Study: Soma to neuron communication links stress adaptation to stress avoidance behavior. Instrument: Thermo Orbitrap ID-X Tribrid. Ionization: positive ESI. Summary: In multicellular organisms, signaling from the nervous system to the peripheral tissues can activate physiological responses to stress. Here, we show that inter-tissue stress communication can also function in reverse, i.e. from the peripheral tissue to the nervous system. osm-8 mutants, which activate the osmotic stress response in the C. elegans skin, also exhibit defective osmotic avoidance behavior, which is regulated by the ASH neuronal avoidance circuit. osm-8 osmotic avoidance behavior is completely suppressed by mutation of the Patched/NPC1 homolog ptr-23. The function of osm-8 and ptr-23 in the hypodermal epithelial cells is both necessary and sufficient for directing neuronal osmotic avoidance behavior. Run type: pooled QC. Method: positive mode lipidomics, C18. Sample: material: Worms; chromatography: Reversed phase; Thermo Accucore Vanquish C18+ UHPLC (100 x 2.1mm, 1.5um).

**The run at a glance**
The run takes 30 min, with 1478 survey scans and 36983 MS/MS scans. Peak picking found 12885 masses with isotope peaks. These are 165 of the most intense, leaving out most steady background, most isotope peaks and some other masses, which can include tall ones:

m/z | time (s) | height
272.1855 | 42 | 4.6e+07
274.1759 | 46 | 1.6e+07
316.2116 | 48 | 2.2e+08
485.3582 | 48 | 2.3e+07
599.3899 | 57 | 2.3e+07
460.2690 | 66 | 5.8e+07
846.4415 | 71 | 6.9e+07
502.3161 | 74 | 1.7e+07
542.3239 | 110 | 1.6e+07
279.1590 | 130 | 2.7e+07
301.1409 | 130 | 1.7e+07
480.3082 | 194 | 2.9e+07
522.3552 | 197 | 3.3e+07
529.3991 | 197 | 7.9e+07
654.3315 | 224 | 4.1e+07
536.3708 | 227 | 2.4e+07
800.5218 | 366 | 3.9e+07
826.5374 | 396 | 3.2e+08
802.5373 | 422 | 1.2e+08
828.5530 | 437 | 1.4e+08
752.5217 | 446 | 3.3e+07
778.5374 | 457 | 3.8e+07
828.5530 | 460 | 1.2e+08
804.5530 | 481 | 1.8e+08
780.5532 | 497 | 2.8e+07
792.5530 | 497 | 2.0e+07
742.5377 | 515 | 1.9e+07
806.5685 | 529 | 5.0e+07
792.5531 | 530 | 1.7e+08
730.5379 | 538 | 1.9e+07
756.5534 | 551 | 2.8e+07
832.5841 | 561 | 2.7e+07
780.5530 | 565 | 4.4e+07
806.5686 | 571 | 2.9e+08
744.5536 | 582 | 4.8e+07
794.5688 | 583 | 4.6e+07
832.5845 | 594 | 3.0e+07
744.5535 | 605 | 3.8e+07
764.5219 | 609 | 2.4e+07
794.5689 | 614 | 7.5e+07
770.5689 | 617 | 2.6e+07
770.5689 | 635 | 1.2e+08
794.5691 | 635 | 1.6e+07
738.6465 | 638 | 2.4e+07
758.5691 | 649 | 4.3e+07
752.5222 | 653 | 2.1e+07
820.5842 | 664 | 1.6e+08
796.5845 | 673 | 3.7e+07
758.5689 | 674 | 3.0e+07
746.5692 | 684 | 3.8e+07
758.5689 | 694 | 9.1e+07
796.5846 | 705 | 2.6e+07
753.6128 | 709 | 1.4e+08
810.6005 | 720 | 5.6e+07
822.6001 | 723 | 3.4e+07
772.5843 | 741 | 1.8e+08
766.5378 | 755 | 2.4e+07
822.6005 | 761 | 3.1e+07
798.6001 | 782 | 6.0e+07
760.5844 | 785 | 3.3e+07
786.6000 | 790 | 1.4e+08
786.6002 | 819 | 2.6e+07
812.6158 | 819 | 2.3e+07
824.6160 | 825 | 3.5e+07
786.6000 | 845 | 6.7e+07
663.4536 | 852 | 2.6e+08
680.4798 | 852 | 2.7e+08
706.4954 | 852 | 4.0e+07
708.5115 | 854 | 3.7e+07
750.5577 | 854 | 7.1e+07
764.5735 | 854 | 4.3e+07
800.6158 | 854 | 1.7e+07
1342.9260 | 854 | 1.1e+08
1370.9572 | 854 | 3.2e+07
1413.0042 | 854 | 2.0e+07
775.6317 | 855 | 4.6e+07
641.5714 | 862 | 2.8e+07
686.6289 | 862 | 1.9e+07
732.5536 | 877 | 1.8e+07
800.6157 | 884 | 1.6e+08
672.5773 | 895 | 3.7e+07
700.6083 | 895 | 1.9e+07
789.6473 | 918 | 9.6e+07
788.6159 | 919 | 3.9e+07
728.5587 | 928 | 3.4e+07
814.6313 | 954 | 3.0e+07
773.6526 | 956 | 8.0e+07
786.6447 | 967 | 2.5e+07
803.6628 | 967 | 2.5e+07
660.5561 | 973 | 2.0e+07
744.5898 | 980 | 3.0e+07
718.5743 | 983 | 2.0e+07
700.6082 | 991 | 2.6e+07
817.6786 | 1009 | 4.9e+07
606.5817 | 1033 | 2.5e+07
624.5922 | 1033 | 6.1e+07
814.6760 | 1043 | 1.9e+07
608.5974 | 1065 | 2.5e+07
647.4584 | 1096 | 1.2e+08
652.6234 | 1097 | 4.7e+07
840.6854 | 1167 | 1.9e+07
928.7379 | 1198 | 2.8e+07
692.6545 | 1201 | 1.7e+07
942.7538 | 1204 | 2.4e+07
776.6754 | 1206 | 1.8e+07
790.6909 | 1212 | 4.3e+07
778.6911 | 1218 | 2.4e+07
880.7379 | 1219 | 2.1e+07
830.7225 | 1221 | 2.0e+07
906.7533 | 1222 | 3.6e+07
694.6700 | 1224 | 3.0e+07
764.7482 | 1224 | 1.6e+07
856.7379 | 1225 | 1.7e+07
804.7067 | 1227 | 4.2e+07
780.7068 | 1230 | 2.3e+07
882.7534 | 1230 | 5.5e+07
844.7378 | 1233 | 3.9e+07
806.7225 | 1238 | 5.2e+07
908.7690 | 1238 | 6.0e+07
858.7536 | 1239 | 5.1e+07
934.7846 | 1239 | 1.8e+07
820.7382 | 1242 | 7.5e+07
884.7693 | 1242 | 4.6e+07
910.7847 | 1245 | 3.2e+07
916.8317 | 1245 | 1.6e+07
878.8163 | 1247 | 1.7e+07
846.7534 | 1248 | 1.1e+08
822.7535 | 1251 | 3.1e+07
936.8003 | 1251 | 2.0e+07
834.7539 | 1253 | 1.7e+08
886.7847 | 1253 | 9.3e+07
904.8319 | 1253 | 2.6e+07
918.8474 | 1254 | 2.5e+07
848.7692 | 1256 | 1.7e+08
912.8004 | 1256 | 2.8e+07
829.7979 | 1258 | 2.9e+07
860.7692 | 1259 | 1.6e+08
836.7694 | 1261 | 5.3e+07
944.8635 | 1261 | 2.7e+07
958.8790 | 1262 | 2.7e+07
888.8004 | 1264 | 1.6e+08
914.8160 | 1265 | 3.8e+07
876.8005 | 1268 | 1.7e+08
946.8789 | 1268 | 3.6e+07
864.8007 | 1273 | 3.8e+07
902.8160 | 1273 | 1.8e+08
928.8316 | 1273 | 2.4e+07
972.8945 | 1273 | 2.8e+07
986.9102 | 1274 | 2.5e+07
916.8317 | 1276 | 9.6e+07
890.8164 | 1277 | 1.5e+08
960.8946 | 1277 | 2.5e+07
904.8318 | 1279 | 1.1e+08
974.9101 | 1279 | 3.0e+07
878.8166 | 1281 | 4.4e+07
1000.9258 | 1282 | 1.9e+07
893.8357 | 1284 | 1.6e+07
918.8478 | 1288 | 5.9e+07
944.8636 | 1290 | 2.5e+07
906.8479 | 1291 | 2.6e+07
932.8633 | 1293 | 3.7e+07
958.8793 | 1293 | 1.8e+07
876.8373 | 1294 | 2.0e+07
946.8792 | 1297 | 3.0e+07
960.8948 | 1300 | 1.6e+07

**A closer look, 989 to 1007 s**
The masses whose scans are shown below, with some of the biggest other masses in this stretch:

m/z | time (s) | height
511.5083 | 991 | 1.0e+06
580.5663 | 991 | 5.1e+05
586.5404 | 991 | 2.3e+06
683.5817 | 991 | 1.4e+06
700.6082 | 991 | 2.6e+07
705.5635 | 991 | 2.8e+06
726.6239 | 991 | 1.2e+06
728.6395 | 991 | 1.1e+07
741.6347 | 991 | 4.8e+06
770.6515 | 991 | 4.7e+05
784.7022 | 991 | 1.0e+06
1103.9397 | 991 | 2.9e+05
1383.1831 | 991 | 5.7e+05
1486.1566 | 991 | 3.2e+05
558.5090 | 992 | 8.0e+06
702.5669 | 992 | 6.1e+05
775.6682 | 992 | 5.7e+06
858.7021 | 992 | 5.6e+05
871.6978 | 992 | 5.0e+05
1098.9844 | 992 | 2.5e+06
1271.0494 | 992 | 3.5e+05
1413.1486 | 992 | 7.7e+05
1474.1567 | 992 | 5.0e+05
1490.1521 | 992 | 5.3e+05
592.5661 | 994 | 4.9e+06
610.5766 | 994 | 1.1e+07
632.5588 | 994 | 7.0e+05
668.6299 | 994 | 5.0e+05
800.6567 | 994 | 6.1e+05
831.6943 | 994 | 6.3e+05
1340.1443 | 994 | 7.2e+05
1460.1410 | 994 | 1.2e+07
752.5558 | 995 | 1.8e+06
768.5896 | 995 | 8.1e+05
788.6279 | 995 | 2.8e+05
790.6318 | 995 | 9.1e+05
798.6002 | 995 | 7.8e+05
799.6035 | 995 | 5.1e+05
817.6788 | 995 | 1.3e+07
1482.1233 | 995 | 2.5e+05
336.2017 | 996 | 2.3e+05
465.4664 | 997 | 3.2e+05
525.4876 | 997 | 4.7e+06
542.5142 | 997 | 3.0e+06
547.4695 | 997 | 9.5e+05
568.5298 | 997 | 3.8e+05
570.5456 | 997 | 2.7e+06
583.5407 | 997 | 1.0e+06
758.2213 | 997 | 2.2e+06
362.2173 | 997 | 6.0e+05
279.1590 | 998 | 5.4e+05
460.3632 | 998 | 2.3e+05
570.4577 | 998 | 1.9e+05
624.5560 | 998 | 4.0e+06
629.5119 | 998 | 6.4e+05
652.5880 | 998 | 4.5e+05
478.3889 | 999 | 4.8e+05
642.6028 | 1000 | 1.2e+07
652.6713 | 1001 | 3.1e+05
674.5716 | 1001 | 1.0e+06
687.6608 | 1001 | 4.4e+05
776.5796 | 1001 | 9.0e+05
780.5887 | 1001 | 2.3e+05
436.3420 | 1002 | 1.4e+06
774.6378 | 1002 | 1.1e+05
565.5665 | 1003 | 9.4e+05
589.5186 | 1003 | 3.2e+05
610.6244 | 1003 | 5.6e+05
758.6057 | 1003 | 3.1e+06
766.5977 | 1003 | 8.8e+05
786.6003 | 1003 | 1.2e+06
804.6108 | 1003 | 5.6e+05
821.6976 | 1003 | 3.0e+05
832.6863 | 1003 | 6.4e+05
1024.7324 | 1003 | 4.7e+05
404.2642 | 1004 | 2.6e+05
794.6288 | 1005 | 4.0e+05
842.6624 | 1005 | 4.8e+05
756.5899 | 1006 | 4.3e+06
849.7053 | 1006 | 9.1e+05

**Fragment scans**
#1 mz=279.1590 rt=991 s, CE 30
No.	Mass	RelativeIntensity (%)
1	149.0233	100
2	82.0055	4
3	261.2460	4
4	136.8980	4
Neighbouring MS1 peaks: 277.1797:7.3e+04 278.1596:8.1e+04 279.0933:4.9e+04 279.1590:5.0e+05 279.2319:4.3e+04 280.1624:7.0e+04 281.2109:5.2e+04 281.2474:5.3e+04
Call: Composition C16H23O4+; not identified further. (p = 1.00).
Candidates for C16H22O4 [M+H]+, with the chance of each: Dibutyl phthalate, CCCCOC(=O)c1ccccc1C(=O)OCCCC: 0.26; Diisobutyl phthalate, CC(C)COC(=O)c1ccccc1C(=O)OCC(C)C: 0.05; Octyl hydrogen phthalate, CCCCCCCCOC(=O)c1ccccc1C(=O)O: 0.04; something else: 0.65
Annotated peaks: 149.0233 C8H5O3+ (loss of C8H18O)

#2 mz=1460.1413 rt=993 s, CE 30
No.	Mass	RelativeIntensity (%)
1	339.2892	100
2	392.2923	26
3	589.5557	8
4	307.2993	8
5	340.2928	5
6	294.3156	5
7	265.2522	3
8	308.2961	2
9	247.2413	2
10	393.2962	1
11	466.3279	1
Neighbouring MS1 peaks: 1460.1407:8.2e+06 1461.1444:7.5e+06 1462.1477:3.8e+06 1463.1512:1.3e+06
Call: Probably PE O-36:2, C41H80NO7P, as [2M+H]+. This ion alone may not settle the call. (p = 0.86).
Annotated peaks: 392.2923 C20H43NO4P+; 339.2892 C21H39O3+; 307.2993 C21H39O+; 294.3156 C20H40N+

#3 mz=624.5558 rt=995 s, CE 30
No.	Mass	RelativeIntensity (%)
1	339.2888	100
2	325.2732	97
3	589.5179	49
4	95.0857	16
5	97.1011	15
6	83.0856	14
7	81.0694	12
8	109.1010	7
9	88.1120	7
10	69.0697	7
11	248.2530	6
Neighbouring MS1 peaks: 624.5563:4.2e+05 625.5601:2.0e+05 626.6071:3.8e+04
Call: Fragments are those of a diacylglycerol. Mass fits DG 17:1_18:1, C38H70O5, as [M+NH4]+.
Annotated peaks: 589.5179 C38H69O4+ (loss of H2O + NH3); 339.2888 C21H39O3+; 325.2732 C20H37O3+; 109.1010 C8H13+; 97.1011 C7H13+; 95.0857 C7H11+; 88.1120 C5H14N+; 83.0856 C6H11+; 81.0694 C6H9+; 69.0697 C5H9+

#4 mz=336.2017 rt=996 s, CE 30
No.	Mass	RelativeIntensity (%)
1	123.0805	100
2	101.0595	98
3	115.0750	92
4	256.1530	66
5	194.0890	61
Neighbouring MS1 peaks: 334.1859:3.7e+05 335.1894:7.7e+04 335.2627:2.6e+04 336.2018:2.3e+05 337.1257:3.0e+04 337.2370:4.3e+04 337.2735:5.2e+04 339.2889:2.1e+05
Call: Composition C15H30NO7+; not identified further. This ion alone may not settle the call. (p = 0.93).
Annotated peaks: 256.1530 C13H22NO4+; 123.0805 C8H11O+; 115.0750 C6H11O2+; 101.0595 C5H9O2+

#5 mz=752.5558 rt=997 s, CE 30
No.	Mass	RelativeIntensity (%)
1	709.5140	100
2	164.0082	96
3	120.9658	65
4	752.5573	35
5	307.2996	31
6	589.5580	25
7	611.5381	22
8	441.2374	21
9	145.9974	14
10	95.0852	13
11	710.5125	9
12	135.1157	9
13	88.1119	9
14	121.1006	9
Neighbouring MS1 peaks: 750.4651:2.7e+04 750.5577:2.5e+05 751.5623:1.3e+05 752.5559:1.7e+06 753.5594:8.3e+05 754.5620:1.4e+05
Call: Probably PE O-36:2, C41H80NO7P, as [M+Na]+. This ion alone may not settle the call. (p = 0.86).
Annotated peaks: 752.5573 precursor; 709.5140 C39H75NaO7P+ (loss of C2H5N); 441.2374 C21H39NaO6P+; 307.2996 C21H39O+; 164.0082 C2H8NNaO4P+; 145.9974 C2H6NNaO3P+; 135.1157 C10H15+; 121.1006 C9H13+; 95.0852 C7H11+; 88.1119 C5H14N+

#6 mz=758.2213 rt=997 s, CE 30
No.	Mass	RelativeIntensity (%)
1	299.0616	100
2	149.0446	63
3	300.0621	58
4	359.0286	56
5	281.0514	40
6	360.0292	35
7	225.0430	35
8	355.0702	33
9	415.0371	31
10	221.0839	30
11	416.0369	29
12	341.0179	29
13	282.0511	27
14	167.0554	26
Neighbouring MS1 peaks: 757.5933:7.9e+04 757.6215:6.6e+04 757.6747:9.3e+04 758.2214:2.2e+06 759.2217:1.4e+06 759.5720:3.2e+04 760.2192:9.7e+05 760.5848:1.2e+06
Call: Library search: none. No formula scored well. Low-mass fragments fit 149.0446 C5H9O5+.

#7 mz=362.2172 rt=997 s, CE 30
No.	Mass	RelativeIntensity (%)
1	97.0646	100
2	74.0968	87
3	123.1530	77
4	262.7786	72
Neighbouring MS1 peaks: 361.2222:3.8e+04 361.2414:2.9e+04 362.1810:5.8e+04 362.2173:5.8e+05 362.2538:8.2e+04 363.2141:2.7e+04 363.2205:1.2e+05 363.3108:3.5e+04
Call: Ion formula probably C17H32NO7+. This scan alone may not settle the call. (p = 0.83).
Annotated peaks: 97.0646 C6H9O+

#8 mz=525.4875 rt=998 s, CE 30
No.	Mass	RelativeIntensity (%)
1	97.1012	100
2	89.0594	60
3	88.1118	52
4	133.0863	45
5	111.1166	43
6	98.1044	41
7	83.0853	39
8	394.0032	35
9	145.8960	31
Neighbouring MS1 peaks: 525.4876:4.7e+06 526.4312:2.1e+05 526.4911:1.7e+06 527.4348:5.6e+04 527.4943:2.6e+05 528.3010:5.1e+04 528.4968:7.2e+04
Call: Composition C33H65O4+; not identified further. This ion alone may not settle the call. (p = 0.94).
Annotated peaks: 111.1166 C8H15+; 97.1012 C7H13+; 83.0853 C6H11+

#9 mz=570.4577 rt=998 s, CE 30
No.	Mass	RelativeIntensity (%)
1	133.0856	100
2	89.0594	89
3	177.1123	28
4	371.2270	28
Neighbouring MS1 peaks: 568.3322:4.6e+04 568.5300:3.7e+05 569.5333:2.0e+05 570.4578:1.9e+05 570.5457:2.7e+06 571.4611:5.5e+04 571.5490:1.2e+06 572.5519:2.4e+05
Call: Ion C29H64NO9+, likely [M+NH4]+ of C29H60O9; structure open. (p = 0.96).
Candidates for C29H60O9 [M+NH4]+, with the chance of each: CCCCCCCCCCCC(C)OCCOCCOCCOCCOCCOCCOCCOCCO: 0.26; CCCCCCCCCCCCCOCCOCCOCCOCCOCCOCCOCCOCCO: 0.14; CCCCCCCCCCC(CC)OCCOCCOCCOCCOCCOCCOCCOCCO (in silico): 0.04; CCCCCCC(CCCCCC)OCCOCCOCCOCCOCCOCCOCCOCCO (in silico): 0.03; something else: 0.53
Annotated peaks: 371.2270 C16H35O9+ (loss of C13H29N); 177.1123 C8H17O4+; 133.0856 C6H13O3+; 89.0594 C4H9O2+

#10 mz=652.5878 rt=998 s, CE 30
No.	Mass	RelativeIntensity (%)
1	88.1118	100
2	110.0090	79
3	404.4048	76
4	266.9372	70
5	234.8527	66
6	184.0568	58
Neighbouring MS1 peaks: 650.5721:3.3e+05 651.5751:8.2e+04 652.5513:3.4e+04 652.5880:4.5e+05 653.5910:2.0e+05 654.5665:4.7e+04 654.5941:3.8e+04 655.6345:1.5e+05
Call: Ion formula probably C40H78NO5+. This scan alone may not settle the call.

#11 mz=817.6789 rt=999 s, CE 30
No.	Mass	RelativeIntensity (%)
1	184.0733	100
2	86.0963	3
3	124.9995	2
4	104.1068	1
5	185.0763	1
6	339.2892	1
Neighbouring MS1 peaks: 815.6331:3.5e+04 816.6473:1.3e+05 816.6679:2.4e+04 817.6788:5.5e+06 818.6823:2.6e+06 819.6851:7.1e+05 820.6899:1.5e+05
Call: Ion formula probably C46H94N2O7P+. This ion alone may not settle the call. (p = 0.88).
Annotated peaks: 184.0733 C5H15NO4P+

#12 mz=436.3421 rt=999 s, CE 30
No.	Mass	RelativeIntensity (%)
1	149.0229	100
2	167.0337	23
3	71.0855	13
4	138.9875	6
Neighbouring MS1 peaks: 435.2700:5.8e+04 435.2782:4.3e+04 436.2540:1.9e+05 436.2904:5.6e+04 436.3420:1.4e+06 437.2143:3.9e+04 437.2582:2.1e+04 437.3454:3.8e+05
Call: Ion C26H46NO4+, likely [M+NH4]+ of C26H42O4; structure open. (p = 0.93). Likely class: Benzene and substituted derivatives.
Candidates for C26H42O4 [M+NH4]+, with the chance of each: Dinonyl phthalate, CCCCCCCCCOC(=O)c1ccccc1C(=O)OCCCCCCCCC: 0.11; Octyl decyl phthalate, CCCCCCCCCCOC(=O)c1ccccc1C(=O)OCCCCCCCC: 0.05; 1-O-heptyl 2-O-undecyl benzene-1,2-dicarboxylate, CCCCCCCCCCCOC(=O)c1ccccc1C(=O)OCCCCCCC: 0.04; bis(2-ethylheptyl) benzene-1,2-dicarboxylate, CCCCCC(CC)COC(=O)c1ccccc1C(=O)OCC(CC)CCCCC: 0.03; something else: 0.77
Annotated peaks: 167.0337 C8H7O4+; 149.0229 C8H5O3+; 71.0855 C5H11+

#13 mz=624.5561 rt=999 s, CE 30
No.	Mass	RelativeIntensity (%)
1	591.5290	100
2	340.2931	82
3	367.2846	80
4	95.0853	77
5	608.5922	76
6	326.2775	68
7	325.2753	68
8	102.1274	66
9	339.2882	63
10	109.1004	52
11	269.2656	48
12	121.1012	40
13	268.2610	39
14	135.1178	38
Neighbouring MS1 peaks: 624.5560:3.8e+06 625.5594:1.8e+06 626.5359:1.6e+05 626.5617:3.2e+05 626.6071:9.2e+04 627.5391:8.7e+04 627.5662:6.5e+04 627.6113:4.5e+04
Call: Composition C38H74NO5+; not identified further.

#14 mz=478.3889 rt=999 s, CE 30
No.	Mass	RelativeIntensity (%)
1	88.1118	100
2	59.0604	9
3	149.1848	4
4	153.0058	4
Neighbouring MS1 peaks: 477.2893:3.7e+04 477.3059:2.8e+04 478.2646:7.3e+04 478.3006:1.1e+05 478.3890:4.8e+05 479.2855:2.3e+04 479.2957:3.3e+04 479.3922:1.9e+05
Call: Ion formula probably C29H52NO4+. (p = 0.84).
Annotated peaks: 88.1118 C5H14N+

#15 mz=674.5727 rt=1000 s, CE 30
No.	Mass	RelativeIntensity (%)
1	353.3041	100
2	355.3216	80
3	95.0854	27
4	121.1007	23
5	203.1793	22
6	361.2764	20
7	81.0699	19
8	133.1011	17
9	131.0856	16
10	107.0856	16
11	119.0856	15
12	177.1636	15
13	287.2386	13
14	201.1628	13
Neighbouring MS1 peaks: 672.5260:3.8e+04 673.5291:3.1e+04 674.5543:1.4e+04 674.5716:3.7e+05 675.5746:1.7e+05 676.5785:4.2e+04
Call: Composition C42H76NO5+; not identified further. (p = 0.99). Likely class: Glycerolipids.
Annotated peaks: 361.2764 C26H35N+•; 355.3216 C25H41N+•; 353.3041 C22H41O3+; 203.1793 C15H23+; 201.1628 C15H21+; 177.1636 C13H21+; 133.1011 C10H13+; 131.0856 C10H11+; 121.1007 C9H13+; 119.0856 C9H11+; 107.0856 C8H11+; 95.0854 C7H11+; 81.0699 C6H9+

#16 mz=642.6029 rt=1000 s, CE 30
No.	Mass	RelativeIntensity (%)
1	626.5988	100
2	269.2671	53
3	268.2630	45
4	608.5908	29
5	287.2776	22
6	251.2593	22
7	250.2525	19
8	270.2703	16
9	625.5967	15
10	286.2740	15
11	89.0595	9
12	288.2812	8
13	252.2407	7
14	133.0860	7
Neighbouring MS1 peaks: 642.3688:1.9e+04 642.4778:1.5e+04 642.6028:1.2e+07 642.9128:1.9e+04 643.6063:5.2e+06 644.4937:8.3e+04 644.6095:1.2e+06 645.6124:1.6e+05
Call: Ion formula probably C39H80NO5+. Some main peaks are unassigned, so the spectrum may be mixed.

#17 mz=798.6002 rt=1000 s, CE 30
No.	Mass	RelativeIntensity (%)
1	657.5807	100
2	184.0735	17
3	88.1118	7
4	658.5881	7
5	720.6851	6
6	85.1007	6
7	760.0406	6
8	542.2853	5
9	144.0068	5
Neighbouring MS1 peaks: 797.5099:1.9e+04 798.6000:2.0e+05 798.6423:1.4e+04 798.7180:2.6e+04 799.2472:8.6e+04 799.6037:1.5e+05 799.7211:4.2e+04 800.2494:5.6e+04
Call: Composition C45H85NO8P+; not identified further. (p = 0.99). Likely class: Glycerophospholipids.
Annotated peaks: 658.5881 C39H81NO4P+ (loss of C6H4O4); 657.5807 C43H77O4+ (loss of C2H8NO4P); 184.0735 C5H15NO4P+; 88.1118 C5H14N+; 85.1007 C6H13+

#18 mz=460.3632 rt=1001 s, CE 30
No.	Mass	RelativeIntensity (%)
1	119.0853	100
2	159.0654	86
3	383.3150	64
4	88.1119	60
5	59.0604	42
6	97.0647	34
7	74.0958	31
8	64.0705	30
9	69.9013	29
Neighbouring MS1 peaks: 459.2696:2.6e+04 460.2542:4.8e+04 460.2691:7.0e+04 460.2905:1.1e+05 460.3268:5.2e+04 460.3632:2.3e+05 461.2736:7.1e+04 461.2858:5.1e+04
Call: Composition C25H50NO6+; not identified further. (p = 0.97). Likely class: Glycerolipids.
Annotated peaks: 383.3150 C23H43O4+ (loss of C2H7NO2); 159.0654 C7H11O4+; 119.0853 C9H11+; 97.0647 C6H9O+

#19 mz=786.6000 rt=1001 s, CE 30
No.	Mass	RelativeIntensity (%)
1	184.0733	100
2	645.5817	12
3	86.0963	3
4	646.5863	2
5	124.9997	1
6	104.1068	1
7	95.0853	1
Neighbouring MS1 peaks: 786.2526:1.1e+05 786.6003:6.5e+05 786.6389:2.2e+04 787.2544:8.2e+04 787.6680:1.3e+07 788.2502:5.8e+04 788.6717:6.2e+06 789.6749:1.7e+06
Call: Composition C44H85NO8P+; not identified further. (p = 1.00). Likely class: Glycerophospholipids.
Annotated peaks: 645.5817 C42H77O4+ (loss of C2H8NO4P); 184.0733 C5H15NO4P+

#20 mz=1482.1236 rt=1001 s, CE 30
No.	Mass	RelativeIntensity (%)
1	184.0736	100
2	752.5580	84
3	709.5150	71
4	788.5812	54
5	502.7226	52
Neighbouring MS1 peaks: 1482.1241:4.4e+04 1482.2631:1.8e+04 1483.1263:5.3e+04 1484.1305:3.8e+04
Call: Appears at about the same time as scan 2, and together they fit one molecule, C41H80NO7P, as [2M+H]+ there and [2M+Na]+ here. The ion is then C82H160N2NaO14P2+.

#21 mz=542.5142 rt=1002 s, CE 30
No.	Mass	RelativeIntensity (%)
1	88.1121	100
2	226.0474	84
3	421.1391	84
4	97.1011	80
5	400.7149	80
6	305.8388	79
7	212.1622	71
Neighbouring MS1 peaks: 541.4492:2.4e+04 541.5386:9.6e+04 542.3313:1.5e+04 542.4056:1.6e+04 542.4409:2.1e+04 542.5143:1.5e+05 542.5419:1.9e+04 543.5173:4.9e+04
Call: Ion formula probably C33H68NO4+. This ion alone may not settle the call. Some main peaks are unassigned, so the spectrum may be mixed.

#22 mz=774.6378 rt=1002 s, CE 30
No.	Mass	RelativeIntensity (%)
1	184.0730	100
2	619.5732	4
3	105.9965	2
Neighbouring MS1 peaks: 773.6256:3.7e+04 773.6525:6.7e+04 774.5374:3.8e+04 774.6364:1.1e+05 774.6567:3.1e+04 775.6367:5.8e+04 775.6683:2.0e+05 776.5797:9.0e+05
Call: Lipid PC O-36:1 (C44H88NO7P, [M+H]+); chains and positions are not fixed. This scan alone may not settle the call. (p = 0.93).
Annotated peaks: 184.0730 C5H15NO4P+

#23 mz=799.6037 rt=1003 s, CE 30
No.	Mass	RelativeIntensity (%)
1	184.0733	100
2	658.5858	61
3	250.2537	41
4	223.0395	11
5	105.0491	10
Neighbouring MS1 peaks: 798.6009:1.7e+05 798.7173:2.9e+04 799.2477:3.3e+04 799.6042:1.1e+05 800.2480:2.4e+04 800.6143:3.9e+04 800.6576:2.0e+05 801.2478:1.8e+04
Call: Composition C45H85NO8P+; not identified further. What was isolated is the M+1 isotope of that ion.

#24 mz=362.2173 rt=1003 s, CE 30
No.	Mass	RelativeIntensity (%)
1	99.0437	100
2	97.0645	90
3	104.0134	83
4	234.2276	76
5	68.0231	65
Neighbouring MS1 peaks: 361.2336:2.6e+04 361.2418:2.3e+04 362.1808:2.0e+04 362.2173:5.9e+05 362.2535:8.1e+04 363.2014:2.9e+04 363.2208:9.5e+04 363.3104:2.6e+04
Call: Ion formula probably C17H32NO7+. This scan alone may not settle the call. (p = 0.75).
Annotated peaks: 99.0437 C5H7O2+; 97.0645 C6H9O+

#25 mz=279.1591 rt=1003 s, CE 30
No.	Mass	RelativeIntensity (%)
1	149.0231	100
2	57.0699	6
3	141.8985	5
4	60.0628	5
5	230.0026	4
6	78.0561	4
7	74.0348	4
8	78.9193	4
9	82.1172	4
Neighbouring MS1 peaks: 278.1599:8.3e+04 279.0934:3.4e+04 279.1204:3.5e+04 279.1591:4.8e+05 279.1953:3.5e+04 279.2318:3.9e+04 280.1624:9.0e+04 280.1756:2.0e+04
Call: Ion C16H23O4+, likely [M+H]+ of C16H22O4; structure open. (p = 0.95). Likely class: Benzene and substituted derivatives.
Candidates for C16H22O4 [M+H]+, with the chance of each: Dibutyl phthalate, CCCCOC(=O)c1ccccc1C(=O)OCCCC: 0.29; Diisobutyl phthalate, CC(C)COC(=O)c1ccccc1C(=O)OCC(C)C: 0.17; something else: 0.54
Annotated peaks: 149.0231 C8H5O3+ (loss of C8H18O); 57.0699 C4H9+

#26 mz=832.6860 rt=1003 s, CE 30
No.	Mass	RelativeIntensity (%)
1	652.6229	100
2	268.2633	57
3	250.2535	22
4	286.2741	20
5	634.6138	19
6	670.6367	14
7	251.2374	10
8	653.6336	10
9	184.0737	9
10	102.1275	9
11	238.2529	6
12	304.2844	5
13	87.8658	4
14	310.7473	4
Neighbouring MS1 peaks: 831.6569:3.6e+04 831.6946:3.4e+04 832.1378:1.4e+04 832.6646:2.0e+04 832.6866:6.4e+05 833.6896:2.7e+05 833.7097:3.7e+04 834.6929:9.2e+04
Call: Ion C47H94NO10+, likely [M+H]+ of C47H93NO10; structure open. (p = 0.99).
Annotated peaks: 652.6229 C41H82NO4+ (loss of C6H12O6); 634.6138 C41H80NO3+ (loss of C6H14O7); 304.2844 C17H38NO3+; 286.2741 C17H36NO2+; 268.2633 C17H34NO+; 251.2374 C17H31O+; 238.2529 C16H32N+; 102.1275 C6H16N+

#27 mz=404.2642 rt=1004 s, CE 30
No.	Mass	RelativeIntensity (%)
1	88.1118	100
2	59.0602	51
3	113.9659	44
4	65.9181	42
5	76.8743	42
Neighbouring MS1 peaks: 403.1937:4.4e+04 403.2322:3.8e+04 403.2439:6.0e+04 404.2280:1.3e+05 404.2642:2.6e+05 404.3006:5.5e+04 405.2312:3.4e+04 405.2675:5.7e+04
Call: Ion formula probably C20H38NO7+. This scan alone may not settle the call. Some main peaks are unassigned, so the spectrum may be mixed.

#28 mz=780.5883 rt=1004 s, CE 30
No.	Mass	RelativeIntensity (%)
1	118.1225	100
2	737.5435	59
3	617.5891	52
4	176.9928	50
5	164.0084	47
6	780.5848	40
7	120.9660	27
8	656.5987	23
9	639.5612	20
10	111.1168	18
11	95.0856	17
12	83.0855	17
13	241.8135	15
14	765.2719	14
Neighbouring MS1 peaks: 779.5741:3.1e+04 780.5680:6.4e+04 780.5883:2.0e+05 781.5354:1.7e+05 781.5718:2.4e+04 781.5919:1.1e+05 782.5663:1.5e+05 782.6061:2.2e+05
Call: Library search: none. No formula scored well. Low-mass fragments fit 118.1225 C6H16NO+, 111.1168 C8H15+, 95.0856 C7H11+, 83.0855 C6H11+.

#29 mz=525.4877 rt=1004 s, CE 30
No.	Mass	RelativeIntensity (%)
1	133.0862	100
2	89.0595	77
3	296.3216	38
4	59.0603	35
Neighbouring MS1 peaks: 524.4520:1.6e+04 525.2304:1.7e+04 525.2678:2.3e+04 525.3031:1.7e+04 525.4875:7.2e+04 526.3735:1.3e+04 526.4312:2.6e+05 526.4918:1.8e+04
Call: Ion formula probably C33H65O4+. This scan alone may not settle the call. (p = 0.88)

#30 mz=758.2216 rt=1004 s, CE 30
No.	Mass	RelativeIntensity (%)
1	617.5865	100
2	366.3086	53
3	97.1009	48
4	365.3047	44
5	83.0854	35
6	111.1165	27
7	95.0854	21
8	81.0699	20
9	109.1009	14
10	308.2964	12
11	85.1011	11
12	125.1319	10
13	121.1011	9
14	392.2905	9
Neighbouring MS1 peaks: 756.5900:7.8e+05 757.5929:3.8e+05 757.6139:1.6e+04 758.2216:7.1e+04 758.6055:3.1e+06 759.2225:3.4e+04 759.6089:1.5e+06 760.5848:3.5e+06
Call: Reads as siloxane background ion. This scan alone may not settle the call. (p = 0.93) The spectrum may be mixed.

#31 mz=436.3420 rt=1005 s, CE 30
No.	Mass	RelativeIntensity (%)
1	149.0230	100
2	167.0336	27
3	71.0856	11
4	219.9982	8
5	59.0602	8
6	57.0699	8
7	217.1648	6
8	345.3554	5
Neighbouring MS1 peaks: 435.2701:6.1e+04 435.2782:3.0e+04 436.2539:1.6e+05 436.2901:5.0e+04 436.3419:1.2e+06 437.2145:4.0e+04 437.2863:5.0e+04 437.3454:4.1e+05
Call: Ion C26H46NO4+, likely [M+NH4]+ of C26H42O4; structure open. (p = 0.92). Likely class: Benzene and substituted derivatives.
Candidates for C26H42O4 [M+NH4]+, with the chance of each: Dinonyl phthalate, CCCCCCCCCOC(=O)c1ccccc1C(=O)OCCCCCCCCC: 0.11; Octyl decyl phthalate, CCCCCCCCCCOC(=O)c1ccccc1C(=O)OCCCCCCCC: 0.05; 1-O-heptyl 2-O-undecyl benzene-1,2-dicarboxylate, CCCCCCCCCCCOC(=O)c1ccccc1C(=O)OCCCCCCC: 0.04; bis(2-ethylheptyl) benzene-1,2-dicarboxylate, CCCCCC(CC)COC(=O)c1ccccc1C(=O)OCC(CC)CCCCC: 0.03; something else: 0.77
Annotated peaks: 167.0336 C8H7O4+; 149.0230 C8H5O3+; 71.0856 C5H11+; 57.0699 C4H9+

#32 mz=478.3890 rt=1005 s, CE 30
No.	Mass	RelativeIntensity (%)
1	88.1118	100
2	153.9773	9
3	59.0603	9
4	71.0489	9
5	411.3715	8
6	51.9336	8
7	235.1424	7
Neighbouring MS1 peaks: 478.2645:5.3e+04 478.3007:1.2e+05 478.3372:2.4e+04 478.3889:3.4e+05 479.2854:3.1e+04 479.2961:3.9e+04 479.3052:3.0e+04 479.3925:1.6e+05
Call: Ion formula probably C29H52NO4+. This scan alone may not settle the call. (p = 0.90).
Annotated peaks: 88.1118 C5H14N+; 71.0489 C4H7O+

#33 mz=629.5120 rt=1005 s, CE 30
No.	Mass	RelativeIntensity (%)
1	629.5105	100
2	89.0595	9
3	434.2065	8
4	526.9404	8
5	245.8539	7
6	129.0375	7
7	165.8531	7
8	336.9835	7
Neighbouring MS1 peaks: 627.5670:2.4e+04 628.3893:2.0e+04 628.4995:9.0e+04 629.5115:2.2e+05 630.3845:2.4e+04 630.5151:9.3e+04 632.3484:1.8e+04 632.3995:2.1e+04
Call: Appears at about the same time as scan 3, and together they fit one molecule, C38H70O5, as [M+NH4]+ there and [M+Na]+ here. That would make the ion C38H70NaO5+.

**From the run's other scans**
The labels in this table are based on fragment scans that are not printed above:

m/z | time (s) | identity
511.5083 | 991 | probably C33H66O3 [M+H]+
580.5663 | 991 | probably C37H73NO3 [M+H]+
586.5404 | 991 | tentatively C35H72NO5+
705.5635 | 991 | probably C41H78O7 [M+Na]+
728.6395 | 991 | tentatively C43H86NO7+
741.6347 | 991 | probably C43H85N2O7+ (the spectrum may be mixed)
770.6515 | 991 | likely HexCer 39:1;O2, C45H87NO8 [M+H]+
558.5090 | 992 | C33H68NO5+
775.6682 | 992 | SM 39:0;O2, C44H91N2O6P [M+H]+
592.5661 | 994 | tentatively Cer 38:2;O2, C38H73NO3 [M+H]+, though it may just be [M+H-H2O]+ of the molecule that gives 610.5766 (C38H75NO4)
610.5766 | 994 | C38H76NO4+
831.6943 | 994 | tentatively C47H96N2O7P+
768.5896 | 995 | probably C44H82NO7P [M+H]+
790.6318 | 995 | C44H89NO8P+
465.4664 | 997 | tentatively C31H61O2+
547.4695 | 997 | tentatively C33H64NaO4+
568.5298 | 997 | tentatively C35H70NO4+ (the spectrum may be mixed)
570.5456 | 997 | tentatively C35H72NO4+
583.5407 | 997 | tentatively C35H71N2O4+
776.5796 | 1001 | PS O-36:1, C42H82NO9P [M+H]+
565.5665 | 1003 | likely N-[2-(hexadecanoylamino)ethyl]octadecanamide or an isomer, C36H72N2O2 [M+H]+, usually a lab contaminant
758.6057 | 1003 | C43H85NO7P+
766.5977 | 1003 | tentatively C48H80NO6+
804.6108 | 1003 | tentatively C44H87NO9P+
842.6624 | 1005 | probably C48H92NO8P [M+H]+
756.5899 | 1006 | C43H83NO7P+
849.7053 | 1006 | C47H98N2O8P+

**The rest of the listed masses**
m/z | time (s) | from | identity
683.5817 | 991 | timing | probably [M+H]+ of the molecule that gives 705.5635 (C41H78O7)
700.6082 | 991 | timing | probably [M+NH4]+ of the molecule that gives 705.5635 (C41H78O7)
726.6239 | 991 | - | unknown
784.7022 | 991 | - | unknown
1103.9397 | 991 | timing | probably [2M+Na]+ of the molecule that gives 558.5090 (C33H64O5)
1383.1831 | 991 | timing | probably [2M+NH4]+ of the molecule that gives 705.5635 (C41H78O7)
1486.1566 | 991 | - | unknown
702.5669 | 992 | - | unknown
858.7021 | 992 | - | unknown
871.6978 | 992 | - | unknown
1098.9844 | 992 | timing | probably [2M+NH4]+ of the molecule that gives 558.5090 (C33H64O5)
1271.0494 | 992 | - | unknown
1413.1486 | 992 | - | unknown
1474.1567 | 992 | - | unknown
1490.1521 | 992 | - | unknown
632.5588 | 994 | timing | probably [M+Na]+ of the molecule that gives 610.5766 (C38H75NO4)
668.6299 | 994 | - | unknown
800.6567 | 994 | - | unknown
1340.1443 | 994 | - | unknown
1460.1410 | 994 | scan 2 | likely PE O-36:2, C41H80NO7P [2M+H]+
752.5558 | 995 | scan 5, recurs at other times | likely PE O-36:2, C41H80NO7P [M+Na]+ (perhaps background, or a peak's tail)
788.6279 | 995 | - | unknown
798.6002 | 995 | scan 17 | C45H85NO8P+
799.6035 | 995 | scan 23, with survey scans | probably an isotope peak of 798.6002
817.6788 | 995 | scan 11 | tentatively C46H94N2O7P+
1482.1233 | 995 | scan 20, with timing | probably [2M+Na]+ of the molecule that gives 1460.1410 (likely PE O-36:2)
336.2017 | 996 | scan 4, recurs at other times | probably C15H30NO7+ (perhaps background, or a peak's tail)
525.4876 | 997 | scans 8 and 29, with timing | probably [M+H]+ of the molecule that gives 547.4695 (tentatively C33H64O4)
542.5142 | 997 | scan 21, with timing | probably [M+NH4]+ of the molecule that gives 547.4695 (tentatively C33H64O4)
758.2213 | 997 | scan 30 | probably a siloxane background ion
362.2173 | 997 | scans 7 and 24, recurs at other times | tentatively C17H32NO7+ (perhaps background, or a peak's tail)
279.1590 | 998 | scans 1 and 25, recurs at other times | probably C16H22O4 [M+H]+ (perhaps background, or a peak's tail)
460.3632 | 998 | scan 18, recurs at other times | C25H50NO6+ (perhaps background, or a peak's tail)
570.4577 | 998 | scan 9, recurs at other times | probably C29H60O9 [M+NH4]+ (perhaps background, or a peak's tail)
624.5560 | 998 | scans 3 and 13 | DG 17:1_18:1, C38H70O5 [M+NH4]+
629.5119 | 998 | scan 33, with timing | probably [M+Na]+ of the molecule that gives 624.5560 (DG 17:1_18:1)
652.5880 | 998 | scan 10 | tentatively C40H78NO5+
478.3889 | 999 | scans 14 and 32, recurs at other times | tentatively C29H52NO4+ (perhaps background, or a peak's tail)
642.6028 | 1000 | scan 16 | tentatively C39H80NO5+ (the spectrum may be mixed)
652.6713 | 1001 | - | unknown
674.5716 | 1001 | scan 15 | C42H76NO5+
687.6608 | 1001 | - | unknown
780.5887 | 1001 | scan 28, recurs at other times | unknown (perhaps background, or a peak's tail)
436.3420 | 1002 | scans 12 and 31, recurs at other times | probably C26H42O4 [M+NH4]+ (perhaps background, or a peak's tail)
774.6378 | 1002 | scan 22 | likely PC O-36:1, C44H88NO7P [M+H]+
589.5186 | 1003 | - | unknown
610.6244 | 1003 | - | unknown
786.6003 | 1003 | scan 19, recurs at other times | C44H85NO8P+ (perhaps background, or a peak's tail)
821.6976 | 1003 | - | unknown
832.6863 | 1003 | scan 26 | probably C47H93NO10 [M+H]+
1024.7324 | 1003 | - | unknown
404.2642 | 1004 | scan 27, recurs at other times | tentatively C20H38NO7+ (the spectrum may be mixed) (perhaps background, or a peak's tail)
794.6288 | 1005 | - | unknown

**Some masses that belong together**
- At 991 s, 4 masses probably come from one molecule, C41H78O7: 705.5635 [M+Na]+, 683.5817 [M+H]+, 700.6082 [M+NH4]+ and 1383.1831 [2M+NH4]+.
- At 992 s, 3 masses probably come from one molecule, C33H64O5: 558.5090 [M+NH4]+, 1103.9397 [2M+Na]+ and 1098.9844 [2M+NH4]+.
- At 994 s, 2 masses probably come from one molecule, likely PE O-36:2 (C41H80NO7P): 1460.1410 [2M+H]+ and 1482.1233 [2M+Na]+.
- At 994 s, 2 masses probably come from one molecule, C38H75NO4: 610.5766 [M+H]+ and 632.5588 [M+Na]+.
- At 997 s, 3 masses probably come from one molecule, C33H64O4: 547.4695 [M+Na]+, 525.4876 [M+H]+ and 542.5142 [M+NH4]+.
- At 998 s, 2 masses probably come from one molecule, DG 17:1_18:1 (C38H70O5): 624.5560 [M+NH4]+ and 629.5119 [M+Na]+.